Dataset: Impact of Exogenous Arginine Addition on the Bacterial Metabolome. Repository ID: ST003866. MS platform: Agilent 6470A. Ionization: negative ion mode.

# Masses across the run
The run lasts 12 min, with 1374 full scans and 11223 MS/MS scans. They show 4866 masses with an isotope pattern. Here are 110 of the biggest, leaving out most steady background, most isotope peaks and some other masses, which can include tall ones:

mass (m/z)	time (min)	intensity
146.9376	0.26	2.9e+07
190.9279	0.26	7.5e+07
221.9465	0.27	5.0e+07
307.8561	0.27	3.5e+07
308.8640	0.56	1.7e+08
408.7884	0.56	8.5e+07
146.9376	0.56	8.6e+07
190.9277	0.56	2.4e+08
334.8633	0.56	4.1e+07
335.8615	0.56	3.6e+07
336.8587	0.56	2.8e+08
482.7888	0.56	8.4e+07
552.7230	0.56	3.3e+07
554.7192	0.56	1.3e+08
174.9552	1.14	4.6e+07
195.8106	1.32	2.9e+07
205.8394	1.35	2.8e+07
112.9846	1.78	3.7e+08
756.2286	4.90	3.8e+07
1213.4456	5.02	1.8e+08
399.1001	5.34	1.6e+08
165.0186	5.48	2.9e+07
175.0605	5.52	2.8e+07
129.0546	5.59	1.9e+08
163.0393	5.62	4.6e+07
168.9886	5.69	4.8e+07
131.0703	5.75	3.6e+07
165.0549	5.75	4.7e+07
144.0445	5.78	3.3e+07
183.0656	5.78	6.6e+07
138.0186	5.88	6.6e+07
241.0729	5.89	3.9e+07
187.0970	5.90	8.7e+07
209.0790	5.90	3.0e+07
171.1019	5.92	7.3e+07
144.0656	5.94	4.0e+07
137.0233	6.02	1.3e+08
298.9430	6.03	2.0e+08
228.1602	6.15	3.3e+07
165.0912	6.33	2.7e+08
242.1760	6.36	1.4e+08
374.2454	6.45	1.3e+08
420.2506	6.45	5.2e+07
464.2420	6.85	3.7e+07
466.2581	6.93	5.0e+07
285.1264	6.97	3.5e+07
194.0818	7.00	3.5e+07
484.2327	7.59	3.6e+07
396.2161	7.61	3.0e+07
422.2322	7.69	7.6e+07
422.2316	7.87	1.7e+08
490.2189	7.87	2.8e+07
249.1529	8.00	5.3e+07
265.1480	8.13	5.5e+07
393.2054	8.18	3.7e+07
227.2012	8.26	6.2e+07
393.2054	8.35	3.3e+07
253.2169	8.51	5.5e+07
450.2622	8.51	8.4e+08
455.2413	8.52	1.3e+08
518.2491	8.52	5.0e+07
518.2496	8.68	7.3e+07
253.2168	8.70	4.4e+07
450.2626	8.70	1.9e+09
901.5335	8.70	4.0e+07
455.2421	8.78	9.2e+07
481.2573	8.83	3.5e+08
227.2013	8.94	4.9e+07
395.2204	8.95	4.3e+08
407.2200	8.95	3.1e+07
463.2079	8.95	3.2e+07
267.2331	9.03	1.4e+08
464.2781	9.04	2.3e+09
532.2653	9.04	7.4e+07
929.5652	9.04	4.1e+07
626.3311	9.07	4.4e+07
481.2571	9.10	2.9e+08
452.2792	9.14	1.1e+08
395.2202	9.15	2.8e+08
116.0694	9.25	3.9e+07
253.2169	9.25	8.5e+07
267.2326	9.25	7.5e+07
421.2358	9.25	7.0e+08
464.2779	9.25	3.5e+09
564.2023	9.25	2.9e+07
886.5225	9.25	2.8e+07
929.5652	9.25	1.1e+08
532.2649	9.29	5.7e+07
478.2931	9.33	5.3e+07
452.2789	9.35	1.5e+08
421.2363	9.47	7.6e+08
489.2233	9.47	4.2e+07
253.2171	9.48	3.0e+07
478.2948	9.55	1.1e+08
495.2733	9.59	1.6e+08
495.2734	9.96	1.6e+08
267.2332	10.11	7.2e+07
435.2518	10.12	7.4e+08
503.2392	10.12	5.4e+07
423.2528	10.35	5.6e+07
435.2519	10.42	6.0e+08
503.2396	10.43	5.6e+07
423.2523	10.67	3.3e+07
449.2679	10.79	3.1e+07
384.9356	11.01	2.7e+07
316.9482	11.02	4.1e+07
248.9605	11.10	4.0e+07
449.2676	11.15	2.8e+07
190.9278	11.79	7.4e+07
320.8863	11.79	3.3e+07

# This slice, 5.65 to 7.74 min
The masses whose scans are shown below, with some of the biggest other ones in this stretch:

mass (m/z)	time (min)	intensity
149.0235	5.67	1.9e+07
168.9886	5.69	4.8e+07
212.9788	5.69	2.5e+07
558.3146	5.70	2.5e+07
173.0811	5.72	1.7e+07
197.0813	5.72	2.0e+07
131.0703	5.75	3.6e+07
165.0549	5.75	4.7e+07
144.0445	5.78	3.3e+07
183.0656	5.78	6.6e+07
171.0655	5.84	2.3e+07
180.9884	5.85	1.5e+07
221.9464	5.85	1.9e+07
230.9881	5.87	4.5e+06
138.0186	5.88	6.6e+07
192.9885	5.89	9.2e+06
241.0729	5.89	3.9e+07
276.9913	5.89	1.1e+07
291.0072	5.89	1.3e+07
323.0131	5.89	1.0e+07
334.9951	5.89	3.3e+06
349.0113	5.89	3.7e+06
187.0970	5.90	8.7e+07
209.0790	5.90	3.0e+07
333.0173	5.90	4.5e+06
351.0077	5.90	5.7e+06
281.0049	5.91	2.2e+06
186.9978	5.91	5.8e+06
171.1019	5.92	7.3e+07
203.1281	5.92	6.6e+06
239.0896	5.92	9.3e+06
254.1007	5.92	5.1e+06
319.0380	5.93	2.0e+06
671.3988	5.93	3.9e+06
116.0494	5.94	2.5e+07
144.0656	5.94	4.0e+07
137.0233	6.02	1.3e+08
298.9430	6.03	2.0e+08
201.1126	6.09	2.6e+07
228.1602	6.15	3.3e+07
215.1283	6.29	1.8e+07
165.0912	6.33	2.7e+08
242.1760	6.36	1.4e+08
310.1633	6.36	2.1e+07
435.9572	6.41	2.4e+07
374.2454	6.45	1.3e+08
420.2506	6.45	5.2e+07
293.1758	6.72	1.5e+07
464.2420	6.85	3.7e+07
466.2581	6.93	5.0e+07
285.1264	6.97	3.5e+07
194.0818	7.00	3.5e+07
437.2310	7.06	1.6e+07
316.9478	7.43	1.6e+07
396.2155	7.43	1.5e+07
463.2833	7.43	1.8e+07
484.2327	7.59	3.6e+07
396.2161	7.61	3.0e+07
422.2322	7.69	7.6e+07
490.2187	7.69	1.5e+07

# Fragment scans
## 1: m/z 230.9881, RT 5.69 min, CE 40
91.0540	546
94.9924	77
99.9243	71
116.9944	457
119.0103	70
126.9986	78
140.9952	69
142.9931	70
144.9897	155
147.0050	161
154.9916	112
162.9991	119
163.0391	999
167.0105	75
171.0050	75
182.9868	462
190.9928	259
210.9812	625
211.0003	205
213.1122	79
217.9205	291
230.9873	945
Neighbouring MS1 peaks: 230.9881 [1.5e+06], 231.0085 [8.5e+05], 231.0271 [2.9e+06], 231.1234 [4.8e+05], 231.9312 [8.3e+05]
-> Ion C7HF6O2-, likely [M-H]- of C7H2F6O2; structure open. The spectrum may be mixed.

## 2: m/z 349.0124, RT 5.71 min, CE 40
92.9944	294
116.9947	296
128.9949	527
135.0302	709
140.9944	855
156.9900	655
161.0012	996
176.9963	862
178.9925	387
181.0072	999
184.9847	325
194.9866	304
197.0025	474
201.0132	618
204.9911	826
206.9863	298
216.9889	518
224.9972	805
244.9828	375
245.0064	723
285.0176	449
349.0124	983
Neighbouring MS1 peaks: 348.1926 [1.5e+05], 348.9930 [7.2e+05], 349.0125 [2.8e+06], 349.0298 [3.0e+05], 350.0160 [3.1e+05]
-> Candidate ion formulas, none certain: C14H9N2O7S- 0.28.

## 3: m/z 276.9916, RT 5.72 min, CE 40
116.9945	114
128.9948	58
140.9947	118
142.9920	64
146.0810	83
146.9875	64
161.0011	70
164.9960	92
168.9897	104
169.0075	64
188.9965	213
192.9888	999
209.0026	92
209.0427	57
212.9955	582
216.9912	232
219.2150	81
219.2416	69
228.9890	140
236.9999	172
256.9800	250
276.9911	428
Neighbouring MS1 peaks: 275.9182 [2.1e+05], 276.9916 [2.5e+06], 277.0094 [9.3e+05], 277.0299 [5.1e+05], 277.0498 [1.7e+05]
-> Best ion formula, uncertain: C8H3F6O4-. Another ion of the same compound would help confirm this.
Peaks: 116.9945 C5F3- loss of C3H3F3O4 | 146.9875 C5HF2O3- loss of C3H2F4O | 168.9897 C5HF4O2- loss of C3H2F2O2 | 192.9888 C7HF4O2- loss of CH2F2O2 | 228.9890 C7H2F5O3- loss of CHFO | 276.9911 precursor

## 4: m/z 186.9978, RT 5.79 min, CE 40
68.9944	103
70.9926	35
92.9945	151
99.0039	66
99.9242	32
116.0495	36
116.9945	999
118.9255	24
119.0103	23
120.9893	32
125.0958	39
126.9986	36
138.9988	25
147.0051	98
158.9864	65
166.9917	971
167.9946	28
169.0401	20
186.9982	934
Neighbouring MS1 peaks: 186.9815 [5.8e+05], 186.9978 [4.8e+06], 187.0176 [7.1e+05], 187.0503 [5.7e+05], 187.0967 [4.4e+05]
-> Best ion formula, uncertain: C6HF6-.
Peaks: 68.9944 CF3- loss of C5HF3 | 92.9945 C3F3- loss of C3HF3 | 99.0039 C5HF2- loss of CF4 | 116.9945 C5F3- loss of CHF3 | 166.9917 C6F5- loss of HF | 186.9982 precursor

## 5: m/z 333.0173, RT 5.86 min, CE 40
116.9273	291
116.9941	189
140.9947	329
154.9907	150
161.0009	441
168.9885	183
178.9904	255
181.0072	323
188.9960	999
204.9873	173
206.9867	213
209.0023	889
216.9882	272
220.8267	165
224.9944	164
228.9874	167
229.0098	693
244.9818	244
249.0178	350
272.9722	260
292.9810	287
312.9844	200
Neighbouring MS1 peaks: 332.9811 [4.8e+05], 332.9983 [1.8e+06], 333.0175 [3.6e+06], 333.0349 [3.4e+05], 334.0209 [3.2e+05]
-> Probably not a sample metabolite as such: cobalt adduct ion, CoC7H18N2O7S-.

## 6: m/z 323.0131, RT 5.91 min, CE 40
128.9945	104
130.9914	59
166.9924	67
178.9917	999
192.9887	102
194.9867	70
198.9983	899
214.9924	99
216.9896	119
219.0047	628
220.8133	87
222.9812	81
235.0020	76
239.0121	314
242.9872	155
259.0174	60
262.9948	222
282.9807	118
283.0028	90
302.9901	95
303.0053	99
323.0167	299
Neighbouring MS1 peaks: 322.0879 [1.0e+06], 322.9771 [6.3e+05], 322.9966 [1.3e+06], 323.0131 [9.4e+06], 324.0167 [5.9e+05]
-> Best ion formula, uncertain: C10H6F7O4-. Another ion of the same compound would help confirm this.
Peaks: 262.9948 C8H2F7O2- loss of C2H4O2 | 282.9807 C7H2F7O4- loss of C3H4 | 303.0053 C10H5F6O4- loss of HF | 323.0167 precursor

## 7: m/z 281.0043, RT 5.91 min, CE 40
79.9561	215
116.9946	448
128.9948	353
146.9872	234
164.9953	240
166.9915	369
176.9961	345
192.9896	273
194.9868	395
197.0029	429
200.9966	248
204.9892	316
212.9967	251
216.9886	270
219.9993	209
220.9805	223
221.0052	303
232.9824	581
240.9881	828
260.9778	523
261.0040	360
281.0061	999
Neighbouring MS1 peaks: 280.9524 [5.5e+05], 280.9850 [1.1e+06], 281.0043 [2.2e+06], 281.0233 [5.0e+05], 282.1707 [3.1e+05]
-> Best ion formula, uncertain: C8H4F7O3-. Another ion of the same compound would help confirm this. The spectrum may be mixed.
Peaks: 116.9946 C5F3- loss of C3H4F4O3 | 146.9872 C5HF2O3- loss of C3H3F5 | 216.9886 C7F7- loss of CH2O2 + H2O | 220.9805 C6F7O- loss of C2H4O2 | 221.0052 C6H3F6O2- loss of C2HFO | 232.9824 C7F7O- loss of CH4O2 | 281.0061 precursor

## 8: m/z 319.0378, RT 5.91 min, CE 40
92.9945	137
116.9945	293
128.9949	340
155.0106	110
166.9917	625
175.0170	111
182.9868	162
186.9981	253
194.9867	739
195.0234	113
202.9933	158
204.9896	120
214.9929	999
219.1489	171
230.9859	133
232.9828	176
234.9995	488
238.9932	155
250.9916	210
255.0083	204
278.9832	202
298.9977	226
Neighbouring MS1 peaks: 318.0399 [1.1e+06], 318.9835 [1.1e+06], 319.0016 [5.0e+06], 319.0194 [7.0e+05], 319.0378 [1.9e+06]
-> Candidate ion formulas, none certain: C12H16O6PS- 0.09. The spectrum may be mixed.

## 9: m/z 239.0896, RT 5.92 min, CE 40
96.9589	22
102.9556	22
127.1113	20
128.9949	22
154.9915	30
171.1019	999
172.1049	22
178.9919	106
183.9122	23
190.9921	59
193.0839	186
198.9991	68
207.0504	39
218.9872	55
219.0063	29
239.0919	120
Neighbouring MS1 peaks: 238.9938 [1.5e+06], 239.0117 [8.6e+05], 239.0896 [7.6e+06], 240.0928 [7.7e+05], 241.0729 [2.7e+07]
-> Best ion formula, uncertain: C10H16NaO5-. Another ion of the same compound would help confirm this.
Peaks: 171.1019 C9H15O3- loss of CHNaO2 | 193.0839 C9H14NaO3- loss of CH2O2

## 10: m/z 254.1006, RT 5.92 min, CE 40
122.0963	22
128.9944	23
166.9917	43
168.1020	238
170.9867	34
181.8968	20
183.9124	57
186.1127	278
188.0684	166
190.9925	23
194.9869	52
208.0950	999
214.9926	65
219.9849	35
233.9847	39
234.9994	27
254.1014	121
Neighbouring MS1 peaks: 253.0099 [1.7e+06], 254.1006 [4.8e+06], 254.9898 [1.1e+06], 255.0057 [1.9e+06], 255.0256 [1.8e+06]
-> Best ion formula, uncertain: C10H17NNaO5-. Another ion of the same compound would help confirm this.
Peaks: 168.1020 C9H14NO2- loss of CH3NaO3 | 186.1127 C9H16NO3- loss of CHNaO2 | 208.0950 C9H15NNaO3- loss of CH2O2 | 254.1014 precursor

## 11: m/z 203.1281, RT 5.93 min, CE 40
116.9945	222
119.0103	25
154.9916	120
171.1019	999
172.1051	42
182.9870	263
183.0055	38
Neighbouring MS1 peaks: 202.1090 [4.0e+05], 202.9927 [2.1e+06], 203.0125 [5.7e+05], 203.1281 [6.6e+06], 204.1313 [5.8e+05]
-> Ion C10H19O4-, likely [M-H]- of C10H20O4; structure open.
Peaks: 171.1019 C9H15O3- loss of CH4O

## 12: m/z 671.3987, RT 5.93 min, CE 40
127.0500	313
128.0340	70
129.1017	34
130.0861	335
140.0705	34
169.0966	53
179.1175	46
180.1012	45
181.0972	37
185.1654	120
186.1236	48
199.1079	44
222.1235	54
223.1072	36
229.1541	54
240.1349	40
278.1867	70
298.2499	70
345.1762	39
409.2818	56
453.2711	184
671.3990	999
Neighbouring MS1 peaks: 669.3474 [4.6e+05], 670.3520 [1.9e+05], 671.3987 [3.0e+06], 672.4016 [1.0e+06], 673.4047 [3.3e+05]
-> Candidate ion formulas, none certain: C36H55N4O8- 0.11.

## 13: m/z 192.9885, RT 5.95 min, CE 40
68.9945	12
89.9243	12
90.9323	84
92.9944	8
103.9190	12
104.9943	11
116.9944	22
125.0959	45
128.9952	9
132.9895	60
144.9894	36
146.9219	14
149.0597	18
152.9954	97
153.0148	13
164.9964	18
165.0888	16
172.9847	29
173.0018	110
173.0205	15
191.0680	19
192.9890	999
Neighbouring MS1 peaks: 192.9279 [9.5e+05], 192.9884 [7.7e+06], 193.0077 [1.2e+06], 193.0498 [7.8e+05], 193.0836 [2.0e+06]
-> Appears at about the same time as scan 6, whose fragments include this mass, so it may be a piece broken off in the ion source. From this scan alone: Best ion formula, uncertain: C5F7-. Another ion of the same compound would help confirm this.

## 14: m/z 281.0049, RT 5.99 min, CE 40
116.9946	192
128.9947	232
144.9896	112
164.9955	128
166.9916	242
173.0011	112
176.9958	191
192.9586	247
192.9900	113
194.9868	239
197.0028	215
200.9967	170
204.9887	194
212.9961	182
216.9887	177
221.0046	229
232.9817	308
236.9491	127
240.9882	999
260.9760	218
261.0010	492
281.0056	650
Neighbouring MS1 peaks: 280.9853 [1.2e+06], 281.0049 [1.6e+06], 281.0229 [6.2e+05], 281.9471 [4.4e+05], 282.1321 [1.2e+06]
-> Best ion formula, uncertain: C8H4F7O3-. Another ion of the same compound would help confirm this. The spectrum may be mixed.
Peaks: 116.9946 C5F3- loss of C3H4F4O3 | 173.0011 C5H2F5O- loss of C3H2F2O2 | 204.9887 C6F7- loss of C2H4O3 | 216.9887 C7F7- loss of CH2O2 + H2O | 221.0046 C6H3F6O2- loss of C2HFO | 232.9817 C7F7O- loss of CH4O2 | 281.0056 precursor

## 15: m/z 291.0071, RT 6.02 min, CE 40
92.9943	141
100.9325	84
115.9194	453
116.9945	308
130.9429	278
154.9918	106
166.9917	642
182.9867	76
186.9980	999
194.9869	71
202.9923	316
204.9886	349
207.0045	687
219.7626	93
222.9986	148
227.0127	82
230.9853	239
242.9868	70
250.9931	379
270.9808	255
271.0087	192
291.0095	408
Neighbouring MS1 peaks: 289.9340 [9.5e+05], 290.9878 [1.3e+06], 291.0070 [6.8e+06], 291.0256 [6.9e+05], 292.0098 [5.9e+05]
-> Best ion formula, uncertain: C7H6F6NaO4-. Another ion of the same compound would help confirm this.
Peaks: 207.0045 C6H4F4NaO2- loss of CH2F2O2 | 222.9986 C6H4F4NaO3- loss of CH2F2O | 227.0127 C5H5F6O3- loss of C2HNaO | 230.9853 C5H2F6NaO2- loss of C2H4O2 | 242.9868 C6H2F6NaO2- loss of CH4O2

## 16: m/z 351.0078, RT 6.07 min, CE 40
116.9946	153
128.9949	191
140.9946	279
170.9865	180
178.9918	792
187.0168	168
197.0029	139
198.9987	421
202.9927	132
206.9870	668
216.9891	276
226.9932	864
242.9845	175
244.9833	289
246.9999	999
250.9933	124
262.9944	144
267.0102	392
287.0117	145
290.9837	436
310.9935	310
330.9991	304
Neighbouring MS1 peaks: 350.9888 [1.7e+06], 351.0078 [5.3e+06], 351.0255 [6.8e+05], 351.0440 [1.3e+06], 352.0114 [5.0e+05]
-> Mass differences fit HF to 330.9991, C2H4O2 to 290.9837.

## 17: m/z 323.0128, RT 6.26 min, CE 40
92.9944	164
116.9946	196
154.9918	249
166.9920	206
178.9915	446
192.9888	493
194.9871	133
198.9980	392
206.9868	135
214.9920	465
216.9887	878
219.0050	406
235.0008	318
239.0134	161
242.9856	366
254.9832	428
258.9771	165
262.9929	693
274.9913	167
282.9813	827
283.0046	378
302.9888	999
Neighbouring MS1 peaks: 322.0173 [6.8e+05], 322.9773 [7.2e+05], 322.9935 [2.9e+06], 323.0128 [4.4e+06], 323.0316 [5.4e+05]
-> Mass differences fit C2H4O2 to 262.9929. Candidate ion formulas, none certain: C13H8FN2O5S- 0.69. Under C13H8FN2O5S-: fragment formulas: 283.0046 C12H8FO5S-, 239.0134 C9H7N2O4S-, 116.9946 C2HN2O4-. The spectrum may be mixed.

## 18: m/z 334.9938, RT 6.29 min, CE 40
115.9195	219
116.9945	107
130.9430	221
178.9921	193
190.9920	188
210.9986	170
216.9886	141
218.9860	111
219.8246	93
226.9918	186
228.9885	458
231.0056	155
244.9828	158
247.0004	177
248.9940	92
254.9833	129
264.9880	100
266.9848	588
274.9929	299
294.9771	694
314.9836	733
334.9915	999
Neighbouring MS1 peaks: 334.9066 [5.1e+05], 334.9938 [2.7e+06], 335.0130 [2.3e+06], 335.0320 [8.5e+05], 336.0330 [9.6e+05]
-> Mass differences fit HF to 314.9836. The spectrum may be mixed.

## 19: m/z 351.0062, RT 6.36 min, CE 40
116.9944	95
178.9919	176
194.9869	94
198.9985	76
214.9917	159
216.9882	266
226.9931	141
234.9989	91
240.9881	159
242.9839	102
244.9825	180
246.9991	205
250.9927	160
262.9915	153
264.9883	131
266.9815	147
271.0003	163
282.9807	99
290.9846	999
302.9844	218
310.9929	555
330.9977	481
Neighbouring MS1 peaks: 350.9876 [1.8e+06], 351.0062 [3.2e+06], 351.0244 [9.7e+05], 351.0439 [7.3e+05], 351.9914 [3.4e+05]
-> Mass differences fit HF to 330.9977, C2H4O2 to 290.9846. The spectrum may be mixed.

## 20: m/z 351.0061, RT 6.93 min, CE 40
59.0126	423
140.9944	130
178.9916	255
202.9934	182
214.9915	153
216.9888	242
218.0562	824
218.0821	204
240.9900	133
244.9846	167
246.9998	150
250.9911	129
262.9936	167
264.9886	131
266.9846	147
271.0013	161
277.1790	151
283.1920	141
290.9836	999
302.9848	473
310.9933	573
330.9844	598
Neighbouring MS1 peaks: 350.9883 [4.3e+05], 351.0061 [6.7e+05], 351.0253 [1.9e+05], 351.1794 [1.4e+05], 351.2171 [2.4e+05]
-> Mass differences fit C2H4O2 to 290.9836. The spectrum may be mixed.

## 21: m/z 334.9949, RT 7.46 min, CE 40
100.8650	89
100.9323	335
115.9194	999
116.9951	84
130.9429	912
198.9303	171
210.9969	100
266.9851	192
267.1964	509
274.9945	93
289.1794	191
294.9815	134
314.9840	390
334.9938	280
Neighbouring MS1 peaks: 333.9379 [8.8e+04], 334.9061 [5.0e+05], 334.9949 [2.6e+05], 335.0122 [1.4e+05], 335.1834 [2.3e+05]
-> Reads as inorganic or metal-containing ion. The spectrum may be mixed.

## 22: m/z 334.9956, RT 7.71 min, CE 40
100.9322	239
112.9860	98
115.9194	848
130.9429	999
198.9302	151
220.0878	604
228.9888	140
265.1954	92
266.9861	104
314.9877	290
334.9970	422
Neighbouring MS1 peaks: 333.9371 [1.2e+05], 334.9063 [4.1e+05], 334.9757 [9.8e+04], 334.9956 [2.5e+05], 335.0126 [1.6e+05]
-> Reads as inorganic or metal-containing ion. The spectrum may be mixed.

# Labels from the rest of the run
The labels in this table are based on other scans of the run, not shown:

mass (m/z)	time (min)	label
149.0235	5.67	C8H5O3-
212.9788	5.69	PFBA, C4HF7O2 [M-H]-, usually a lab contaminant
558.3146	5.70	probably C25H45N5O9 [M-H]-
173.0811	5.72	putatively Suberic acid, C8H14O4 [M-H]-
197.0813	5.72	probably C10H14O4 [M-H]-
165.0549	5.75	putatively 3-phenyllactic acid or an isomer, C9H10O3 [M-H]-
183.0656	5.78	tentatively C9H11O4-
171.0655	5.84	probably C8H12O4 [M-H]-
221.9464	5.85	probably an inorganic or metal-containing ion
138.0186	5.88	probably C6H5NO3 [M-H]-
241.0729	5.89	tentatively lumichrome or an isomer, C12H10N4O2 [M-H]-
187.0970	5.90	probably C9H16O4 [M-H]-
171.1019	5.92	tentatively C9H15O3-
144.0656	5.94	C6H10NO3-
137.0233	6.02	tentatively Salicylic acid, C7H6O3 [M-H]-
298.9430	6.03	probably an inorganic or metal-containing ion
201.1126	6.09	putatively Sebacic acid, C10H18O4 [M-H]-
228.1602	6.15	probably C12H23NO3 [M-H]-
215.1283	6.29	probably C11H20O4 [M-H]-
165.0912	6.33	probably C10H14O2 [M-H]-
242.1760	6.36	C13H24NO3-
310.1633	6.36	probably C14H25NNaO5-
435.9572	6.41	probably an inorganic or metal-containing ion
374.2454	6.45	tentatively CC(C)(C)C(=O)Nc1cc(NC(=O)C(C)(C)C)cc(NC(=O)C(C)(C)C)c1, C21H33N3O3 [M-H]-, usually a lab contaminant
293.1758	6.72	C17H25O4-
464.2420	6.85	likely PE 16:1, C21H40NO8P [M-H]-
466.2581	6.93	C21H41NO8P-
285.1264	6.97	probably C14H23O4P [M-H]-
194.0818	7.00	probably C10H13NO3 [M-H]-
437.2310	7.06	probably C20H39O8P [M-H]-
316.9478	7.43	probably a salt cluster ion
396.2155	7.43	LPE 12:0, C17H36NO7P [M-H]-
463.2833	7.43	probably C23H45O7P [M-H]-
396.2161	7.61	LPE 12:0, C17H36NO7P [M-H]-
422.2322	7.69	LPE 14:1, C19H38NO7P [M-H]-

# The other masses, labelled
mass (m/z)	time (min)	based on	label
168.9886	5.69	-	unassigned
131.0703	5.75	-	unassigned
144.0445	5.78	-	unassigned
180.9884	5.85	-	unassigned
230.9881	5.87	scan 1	probably C7H2F6O2 [M-H]- (the spectrum may be mixed)
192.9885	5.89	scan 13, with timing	C5F7-, probably an in-source fragment of the molecule that gives 323.0131 (tentatively C10H6F7O4-)
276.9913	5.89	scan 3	tentatively C8H3F6O4-
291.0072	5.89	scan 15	tentatively C7H6F6NaO4-
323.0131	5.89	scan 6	tentatively C10H6F7O4-
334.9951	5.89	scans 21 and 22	probably an inorganic or metal-containing ion
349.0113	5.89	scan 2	unassigned
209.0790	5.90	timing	probably [M+Na-2H]- of the molecule that gives 187.0970 (C9H16O4)
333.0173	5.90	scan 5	probably a cobalt adduct ion
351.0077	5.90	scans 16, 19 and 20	unassigned
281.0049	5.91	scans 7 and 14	tentatively C8H4F7O3- (the spectrum may be mixed)
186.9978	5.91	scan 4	tentatively C6HF6-
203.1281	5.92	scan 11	probably C10H20O4 [M-H]-
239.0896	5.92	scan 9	tentatively C10H16NaO5-
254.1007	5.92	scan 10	tentatively C10H17NNaO5-
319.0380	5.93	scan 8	unassigned
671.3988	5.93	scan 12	unassigned
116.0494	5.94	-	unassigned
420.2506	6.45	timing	probably [M+HCOO]- of the molecule that gives 374.2454 (C21H33N3O3), usually a lab contaminant
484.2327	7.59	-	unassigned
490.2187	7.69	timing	probably [M-H+HCOONa]- of the molecule that gives 422.2322 (LPE 14:1)

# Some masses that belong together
- At 5.90 min, 2 masses probably come from one molecule, C9H16O4: 187.0970 [M-H]- and 209.0790 [M+Na-2H]-.
- At 6.45 min, 2 masses probably come from one molecule, tentatively CC(C)(C)C(=O)Nc1cc(NC(=O)C(C)(C)C)cc(NC(=O)C(C)(C)C)c1 (C21H33N3O3), usually a lab contaminant: 374.2454 [M-H]- and 420.2506 [M+HCOO]-.
- At 7.69 min, 2 masses probably come from one molecule, LPE 14:1 (C19H38NO7P): 422.2322 [M-H]- and 490.2187 [M-H+HCOONa]-.